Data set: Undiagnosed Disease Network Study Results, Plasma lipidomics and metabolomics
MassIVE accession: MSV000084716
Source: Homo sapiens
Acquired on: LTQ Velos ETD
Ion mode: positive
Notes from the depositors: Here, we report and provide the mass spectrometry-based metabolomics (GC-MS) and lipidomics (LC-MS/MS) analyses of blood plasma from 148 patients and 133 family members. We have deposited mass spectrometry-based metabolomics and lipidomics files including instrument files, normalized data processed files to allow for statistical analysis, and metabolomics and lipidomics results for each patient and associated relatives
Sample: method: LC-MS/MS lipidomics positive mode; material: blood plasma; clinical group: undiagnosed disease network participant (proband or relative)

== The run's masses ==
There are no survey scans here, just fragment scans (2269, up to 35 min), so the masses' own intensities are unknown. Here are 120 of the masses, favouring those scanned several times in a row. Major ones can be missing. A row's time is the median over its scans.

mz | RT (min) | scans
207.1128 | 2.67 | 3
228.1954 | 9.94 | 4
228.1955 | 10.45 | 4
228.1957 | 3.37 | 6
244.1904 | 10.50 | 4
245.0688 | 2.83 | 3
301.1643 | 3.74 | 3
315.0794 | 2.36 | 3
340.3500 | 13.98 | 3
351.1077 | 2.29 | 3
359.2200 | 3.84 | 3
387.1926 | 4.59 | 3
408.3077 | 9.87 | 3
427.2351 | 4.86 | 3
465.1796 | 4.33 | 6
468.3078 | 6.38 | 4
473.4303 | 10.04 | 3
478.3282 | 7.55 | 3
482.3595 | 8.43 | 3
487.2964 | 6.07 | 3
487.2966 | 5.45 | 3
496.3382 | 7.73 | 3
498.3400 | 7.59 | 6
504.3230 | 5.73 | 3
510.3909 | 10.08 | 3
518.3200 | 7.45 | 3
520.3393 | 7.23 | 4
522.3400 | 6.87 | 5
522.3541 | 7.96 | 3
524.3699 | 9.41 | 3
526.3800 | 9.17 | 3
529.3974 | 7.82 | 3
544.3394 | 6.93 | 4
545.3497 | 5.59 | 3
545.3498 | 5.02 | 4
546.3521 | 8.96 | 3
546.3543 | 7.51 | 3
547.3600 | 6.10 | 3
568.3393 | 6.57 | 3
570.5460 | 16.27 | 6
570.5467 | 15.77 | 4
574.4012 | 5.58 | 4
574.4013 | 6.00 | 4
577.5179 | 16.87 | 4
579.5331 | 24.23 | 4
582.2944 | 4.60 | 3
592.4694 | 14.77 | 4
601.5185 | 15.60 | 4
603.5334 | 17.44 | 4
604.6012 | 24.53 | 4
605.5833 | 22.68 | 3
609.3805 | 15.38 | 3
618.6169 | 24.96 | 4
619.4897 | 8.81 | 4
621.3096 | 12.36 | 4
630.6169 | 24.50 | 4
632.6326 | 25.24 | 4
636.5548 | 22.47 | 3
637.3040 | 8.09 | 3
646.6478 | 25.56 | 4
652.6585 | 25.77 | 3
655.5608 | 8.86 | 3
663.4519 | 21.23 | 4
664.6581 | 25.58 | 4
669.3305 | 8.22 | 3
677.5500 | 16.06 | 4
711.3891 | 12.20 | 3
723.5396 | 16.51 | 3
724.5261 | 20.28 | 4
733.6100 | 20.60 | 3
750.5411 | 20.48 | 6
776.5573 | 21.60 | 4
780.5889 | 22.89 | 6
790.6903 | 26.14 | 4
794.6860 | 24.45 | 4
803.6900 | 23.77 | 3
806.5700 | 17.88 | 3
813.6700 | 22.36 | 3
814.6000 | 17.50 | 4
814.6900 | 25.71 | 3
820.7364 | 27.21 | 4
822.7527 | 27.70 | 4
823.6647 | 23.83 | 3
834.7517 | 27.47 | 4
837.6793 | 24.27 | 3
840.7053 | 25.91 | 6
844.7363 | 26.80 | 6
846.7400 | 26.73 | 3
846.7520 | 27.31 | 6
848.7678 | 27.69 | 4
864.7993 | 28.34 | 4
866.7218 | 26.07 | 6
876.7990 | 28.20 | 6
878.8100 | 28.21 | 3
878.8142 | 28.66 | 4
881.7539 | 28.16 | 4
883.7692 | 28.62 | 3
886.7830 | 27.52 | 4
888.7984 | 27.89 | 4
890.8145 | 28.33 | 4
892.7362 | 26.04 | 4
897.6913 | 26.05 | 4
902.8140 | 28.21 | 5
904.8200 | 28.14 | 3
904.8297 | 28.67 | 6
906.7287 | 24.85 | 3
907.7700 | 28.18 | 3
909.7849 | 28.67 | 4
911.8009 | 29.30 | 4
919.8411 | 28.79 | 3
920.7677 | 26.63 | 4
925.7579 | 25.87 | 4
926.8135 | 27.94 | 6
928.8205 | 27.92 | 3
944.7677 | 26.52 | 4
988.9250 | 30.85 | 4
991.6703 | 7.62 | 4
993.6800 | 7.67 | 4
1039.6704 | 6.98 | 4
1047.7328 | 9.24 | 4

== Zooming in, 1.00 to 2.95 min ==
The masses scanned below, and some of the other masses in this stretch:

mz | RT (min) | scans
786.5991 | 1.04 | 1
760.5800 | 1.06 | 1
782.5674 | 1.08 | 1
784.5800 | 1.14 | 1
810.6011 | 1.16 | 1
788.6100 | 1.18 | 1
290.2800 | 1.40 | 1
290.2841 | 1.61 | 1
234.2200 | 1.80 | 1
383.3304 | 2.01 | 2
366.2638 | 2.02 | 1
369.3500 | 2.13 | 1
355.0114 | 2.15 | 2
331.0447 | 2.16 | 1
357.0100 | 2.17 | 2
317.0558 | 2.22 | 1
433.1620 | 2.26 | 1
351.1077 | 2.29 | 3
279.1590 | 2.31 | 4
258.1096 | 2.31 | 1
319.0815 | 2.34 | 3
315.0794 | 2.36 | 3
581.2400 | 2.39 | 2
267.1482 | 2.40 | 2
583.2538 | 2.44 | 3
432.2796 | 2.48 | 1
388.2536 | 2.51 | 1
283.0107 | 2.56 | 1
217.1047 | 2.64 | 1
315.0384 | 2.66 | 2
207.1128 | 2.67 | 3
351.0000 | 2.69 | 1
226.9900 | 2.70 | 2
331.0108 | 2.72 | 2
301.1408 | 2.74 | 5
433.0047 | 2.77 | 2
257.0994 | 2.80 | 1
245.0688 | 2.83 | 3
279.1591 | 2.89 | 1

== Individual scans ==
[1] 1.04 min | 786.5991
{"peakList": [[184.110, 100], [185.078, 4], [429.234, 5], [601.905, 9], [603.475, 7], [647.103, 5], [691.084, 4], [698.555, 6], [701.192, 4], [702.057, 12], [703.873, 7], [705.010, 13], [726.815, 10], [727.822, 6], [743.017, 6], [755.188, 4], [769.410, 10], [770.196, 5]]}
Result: Best ion formula, uncertain: C44H85NO8P+. Estimated probability 0.56.
Peak assignments:
m/z 603.475 C34H68O6P+
m/z 184.110 C6H19NO3P+

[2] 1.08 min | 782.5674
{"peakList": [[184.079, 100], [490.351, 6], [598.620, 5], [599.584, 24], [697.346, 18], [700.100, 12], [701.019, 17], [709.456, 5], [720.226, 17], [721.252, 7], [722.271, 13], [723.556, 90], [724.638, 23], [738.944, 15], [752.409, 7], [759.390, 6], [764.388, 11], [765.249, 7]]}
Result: Best ion formula, uncertain: C44H81NO8P+. Some main peaks are unassigned, so the spectrum may be mixed.

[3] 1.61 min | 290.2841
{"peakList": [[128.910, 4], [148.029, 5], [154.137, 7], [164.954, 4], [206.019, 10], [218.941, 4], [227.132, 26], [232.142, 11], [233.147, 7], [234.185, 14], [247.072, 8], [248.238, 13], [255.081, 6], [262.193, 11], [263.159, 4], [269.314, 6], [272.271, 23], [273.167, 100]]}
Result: Best ion formula, uncertain: C20H36N+. Some main peaks are unassigned, so the spectrum may be mixed.

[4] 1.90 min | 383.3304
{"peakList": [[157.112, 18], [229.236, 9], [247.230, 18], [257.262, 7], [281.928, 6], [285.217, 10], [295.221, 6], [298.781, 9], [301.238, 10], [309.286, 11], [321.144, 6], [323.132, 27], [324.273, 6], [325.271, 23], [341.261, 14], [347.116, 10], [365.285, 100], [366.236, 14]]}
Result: Best ion formula, uncertain: C27H43O+. This scan alone may not settle the call. Some main peaks are unassigned, so the spectrum may be mixed.

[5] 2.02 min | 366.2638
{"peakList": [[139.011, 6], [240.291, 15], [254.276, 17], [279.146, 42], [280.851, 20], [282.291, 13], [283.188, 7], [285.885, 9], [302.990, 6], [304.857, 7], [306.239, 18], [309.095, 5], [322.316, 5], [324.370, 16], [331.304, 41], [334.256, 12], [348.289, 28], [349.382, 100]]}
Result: Best ion formula, uncertain: C21H36NO4+. This scan alone may not settle the call. Some main peaks are unassigned, so the spectrum may be mixed.

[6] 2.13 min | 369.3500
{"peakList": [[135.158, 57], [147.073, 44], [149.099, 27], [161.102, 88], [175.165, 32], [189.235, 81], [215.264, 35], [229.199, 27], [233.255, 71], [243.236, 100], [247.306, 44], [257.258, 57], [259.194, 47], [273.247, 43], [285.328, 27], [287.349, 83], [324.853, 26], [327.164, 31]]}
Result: Best ion formula, uncertain: C27H45+. This scan alone may not settle the call. Some main peaks are unassigned, so the spectrum may be mixed.

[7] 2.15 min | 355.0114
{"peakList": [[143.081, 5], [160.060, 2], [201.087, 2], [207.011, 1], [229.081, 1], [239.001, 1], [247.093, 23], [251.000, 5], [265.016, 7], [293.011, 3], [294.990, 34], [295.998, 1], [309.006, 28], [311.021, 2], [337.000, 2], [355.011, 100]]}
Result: Neutral losses: CH2O2 to 309.006, C2H4O2 to 294.990. Low-mass fragments fit 143.081 C6H11N2O2+. No confident formula. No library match.

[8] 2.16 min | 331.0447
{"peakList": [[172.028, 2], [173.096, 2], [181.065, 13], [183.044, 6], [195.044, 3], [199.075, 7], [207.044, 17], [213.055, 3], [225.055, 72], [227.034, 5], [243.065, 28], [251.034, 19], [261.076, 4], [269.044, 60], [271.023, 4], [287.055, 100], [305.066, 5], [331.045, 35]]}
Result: Neutral losses: CO2 to 287.055. Formula candidates: C16H11O8+, score 0.89. If C16H11O8+: assigned ions: 287.055 C15H11O6+, 269.044 C15H9O5+, 243.065 C14H11O4+, 227.034 C13H7O4+, 225.055 C14H9O3+, 199.075 C13H11O2+, 183.044 C12H7O2+, 181.065 C13H9O+. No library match.

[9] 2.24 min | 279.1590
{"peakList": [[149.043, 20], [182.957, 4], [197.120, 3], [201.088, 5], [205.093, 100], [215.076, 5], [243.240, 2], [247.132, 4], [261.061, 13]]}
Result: Best ion formula, uncertain: C16H23O4+. This scan alone may not settle the call. Some main peaks are unassigned, so the spectrum may be mixed.

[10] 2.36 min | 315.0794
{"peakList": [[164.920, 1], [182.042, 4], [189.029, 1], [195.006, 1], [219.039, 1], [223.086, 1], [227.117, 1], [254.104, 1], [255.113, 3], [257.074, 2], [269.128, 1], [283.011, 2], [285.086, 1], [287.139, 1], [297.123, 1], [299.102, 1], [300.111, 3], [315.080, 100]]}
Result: Composition C10H16N2NaO8+; not identified further. Another ion of the same compound would help confirm this.

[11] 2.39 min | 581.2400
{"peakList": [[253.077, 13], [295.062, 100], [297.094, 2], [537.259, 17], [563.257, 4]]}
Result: Best ion formula, uncertain: C33H33N4O6+. Estimated probability 0.73. Likely class: Tetrapyrroles and derivatives. This scan alone may not settle the call.

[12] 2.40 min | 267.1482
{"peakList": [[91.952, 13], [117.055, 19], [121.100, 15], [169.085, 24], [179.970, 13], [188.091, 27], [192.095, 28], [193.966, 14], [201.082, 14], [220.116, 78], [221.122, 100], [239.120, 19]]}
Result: Low-mass fragments fit 121.100 C9H13+, 117.055 C5H9O3+. No confident formula. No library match.

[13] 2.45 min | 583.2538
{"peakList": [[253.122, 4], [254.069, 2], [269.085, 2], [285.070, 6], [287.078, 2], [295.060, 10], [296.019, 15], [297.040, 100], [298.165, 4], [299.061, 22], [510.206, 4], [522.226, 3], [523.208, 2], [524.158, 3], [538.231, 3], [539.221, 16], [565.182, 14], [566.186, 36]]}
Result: Best ion formula, uncertain: C33H35N4O6+. Estimated probability 0.52.

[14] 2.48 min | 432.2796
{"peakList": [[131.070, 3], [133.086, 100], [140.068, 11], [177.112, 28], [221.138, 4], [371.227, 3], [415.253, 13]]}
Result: C18H38O10, seen as [M+NH4]+; assigned to Nonaethylene glycol, OCCOCCOCCOCCOCCOCCOCCOCCOCCO. Estimated probability 0.92. Likely class: Organooxygen compounds.
Candidates for C18H38O10 [M+NH4]+, with the chance of each:
0.92 Nonaethylene glycol, OCCOCCOCCOCCOCCOCCOCCOCCOCCO
0.08 something else
Peak assignments:
m/z 415.253 C18H39O10+ loss of NH3
m/z 221.138 C10H21O5+ (*CCOCCOCCOCCOCCO)
m/z 177.112 C8H17O4+ (*CCOCCOCCOCCO)
m/z 133.086 C6H13O3+ (*CCOCCOCCO)

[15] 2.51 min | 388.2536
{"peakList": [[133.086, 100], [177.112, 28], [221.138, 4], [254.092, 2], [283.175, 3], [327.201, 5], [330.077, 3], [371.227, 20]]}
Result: C16H34O9, seen as [M+NH4]+; assigned to Octaethylene glycol, OCCOCCOCCOCCOCCOCCOCCOCCO. Estimated probability 0.92. Likely class: Organooxygen compounds.
Candidates for C16H34O9 [M+NH4]+, with the chance of each:
0.92 Octaethylene glycol, OCCOCCOCCOCCOCCOCCOCCOCCO
0.08 something else
Peak assignments:
m/z 371.227 C16H35O9+ loss of NH3
m/z 327.201 C14H31O8+ (*OCCOCCOCCOCCOCCOCCOCCO)
m/z 177.112 C8H17O4+ (*CCOCCOCCOCCO)
m/z 133.086 C6H13O3+ (*CCOCCOCCO)

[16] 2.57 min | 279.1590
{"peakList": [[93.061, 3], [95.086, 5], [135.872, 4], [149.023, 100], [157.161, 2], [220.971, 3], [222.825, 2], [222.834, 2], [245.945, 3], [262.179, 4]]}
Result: C16H23O4+; most likely C16H22O4 as [M+H]+. No structure assigned. Estimated probability 0.96. Likely class: Benzene and substituted derivatives.
Peak assignments:
m/z 149.023 C8H5O3+
m/z 95.086 C7H11+

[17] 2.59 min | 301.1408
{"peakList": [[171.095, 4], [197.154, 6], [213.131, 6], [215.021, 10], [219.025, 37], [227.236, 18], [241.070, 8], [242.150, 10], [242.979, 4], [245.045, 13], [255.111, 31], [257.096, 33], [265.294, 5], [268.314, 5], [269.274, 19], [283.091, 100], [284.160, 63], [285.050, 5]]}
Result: Best ion formula, uncertain: C16H22NaO4+. This scan alone may not settle the call. Some main peaks are unassigned, so the spectrum may be mixed.

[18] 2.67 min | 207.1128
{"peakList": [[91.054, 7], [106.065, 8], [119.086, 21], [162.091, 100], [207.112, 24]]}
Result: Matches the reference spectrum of Phenylethylmalonamide. Formula C11H14N2O2, ion [M+H]+, structure CCC(C(N)=O)(C(N)=O)c1ccccc1. Compound class: Benzenoids / Benzene and substituted derivatives.
Peak assignments:
m/z 207.112 precursor
m/z 162.091 C10H12NO+ loss of CH3NO
m/z 119.086 C9H11+ loss of C2H4N2O2
m/z 106.065 C7H8N+
m/z 91.054 C7H7+

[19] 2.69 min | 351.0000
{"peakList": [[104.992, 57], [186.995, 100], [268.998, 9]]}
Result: Reads as salt cluster ion (C8H12O8Na5+). Estimated probability 0.97.

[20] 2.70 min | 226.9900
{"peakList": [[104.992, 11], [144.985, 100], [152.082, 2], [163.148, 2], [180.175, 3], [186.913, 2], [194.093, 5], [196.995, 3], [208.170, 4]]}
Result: Likely inorganic or metal-containing ion. Estimated probability 0.80.

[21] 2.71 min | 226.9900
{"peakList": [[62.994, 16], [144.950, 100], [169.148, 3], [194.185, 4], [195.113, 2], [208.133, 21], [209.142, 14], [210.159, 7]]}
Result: Likely inorganic or metal-containing ion. This scan alone may not settle the call. Estimated probability 0.78.

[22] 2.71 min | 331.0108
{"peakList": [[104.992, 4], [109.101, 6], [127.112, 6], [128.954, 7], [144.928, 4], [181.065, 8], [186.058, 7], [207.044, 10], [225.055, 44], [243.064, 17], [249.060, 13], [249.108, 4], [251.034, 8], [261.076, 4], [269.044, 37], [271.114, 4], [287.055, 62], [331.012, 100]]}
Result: Low-mass fragments fit 127.112 C8H15O+, 109.101 C8H13+. No confident formula. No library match.

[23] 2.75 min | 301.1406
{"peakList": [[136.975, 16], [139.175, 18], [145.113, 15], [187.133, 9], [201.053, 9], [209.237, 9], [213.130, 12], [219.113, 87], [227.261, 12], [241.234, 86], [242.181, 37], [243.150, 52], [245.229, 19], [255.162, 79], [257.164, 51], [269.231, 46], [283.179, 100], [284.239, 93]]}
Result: Best ion formula, uncertain: C16H22NaO4+. This scan alone may not settle the call. Some main peaks are unassigned, so the spectrum may be mixed.

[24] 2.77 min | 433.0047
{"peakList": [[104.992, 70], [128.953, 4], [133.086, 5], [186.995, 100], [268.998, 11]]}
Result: Reads as salt cluster ion (C10H15O10Na6+). Estimated probability 0.87.

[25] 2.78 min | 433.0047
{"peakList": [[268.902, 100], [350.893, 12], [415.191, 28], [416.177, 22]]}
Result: Reads as salt cluster ion (C10H15O10Na6+). This scan alone may not settle the call. Estimated probability 0.85.

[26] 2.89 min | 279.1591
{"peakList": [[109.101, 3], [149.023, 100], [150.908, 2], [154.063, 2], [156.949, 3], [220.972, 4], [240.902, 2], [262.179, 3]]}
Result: C16H23O4+; most likely C16H22O4 as [M+H]+. No structure assigned. Estimated probability 0.96. Likely class: Benzene and substituted derivatives.
Peak assignments:
m/z 149.023 C8H5O3+

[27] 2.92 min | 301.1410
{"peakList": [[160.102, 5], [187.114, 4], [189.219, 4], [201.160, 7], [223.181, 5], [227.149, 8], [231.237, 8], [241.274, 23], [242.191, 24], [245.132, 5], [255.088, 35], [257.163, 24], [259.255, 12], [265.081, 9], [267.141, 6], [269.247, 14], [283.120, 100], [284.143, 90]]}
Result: Composition C16H22NaO4+; not identified further. Another ion of the same compound would help confirm this. Some main peaks are unassigned, so the spectrum may be mixed.

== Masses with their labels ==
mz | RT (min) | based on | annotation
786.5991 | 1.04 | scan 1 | tentatively C44H85NO8P+
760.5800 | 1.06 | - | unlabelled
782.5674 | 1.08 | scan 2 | tentatively C44H81NO8P+ (the spectrum may be mixed)
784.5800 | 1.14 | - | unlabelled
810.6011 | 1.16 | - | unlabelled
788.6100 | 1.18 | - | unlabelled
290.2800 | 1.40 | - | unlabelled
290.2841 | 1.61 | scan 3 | tentatively C20H36N+ (the spectrum may be mixed)
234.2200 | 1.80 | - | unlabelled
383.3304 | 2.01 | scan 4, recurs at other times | tentatively C27H43O+ (the spectrum may be mixed) (perhaps background, or a peak's tail)
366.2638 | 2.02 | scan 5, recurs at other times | tentatively C21H36NO4+ (the spectrum may be mixed) (perhaps background, or a peak's tail)
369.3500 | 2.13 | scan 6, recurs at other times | tentatively C27H45+ (the spectrum may be mixed) (perhaps background, or a peak's tail)
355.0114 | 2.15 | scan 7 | unlabelled
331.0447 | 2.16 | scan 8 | unlabelled
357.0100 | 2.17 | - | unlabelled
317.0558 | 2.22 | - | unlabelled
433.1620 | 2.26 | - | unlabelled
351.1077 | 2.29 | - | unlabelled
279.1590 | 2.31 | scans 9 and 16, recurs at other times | probably C16H22O4 [M+H]+ (perhaps background, or a peak's tail)
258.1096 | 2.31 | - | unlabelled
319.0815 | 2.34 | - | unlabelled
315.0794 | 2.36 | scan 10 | probably C10H16N2NaO8+
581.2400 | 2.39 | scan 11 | tentatively C33H33N4O6+
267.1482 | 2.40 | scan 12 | unlabelled
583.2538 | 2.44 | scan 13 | tentatively C33H35N4O6+
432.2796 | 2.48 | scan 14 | Nonaethylene glycol, C18H38O10 [M+NH4]+, usually a lab contaminant
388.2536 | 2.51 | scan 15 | Octaethylene glycol, C16H34O9 [M+NH4]+, usually a lab contaminant
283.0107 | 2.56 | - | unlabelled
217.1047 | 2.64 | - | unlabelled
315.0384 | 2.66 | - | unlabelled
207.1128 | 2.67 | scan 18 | putatively Phenylethylmalonamide, C11H14N2O2 [M+H]+
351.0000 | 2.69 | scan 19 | probably a salt cluster ion
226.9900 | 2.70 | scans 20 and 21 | probably an inorganic or metal-containing ion
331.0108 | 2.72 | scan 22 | unlabelled
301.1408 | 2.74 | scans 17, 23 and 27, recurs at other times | tentatively C16H22NaO4+ (the spectrum may be mixed) (perhaps background, or a peak's tail)
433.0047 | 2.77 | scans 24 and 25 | probably a salt cluster ion
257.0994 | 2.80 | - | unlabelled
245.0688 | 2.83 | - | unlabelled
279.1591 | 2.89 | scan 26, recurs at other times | probably C16H22O4 [M+H]+ (perhaps background, or a peak's tail)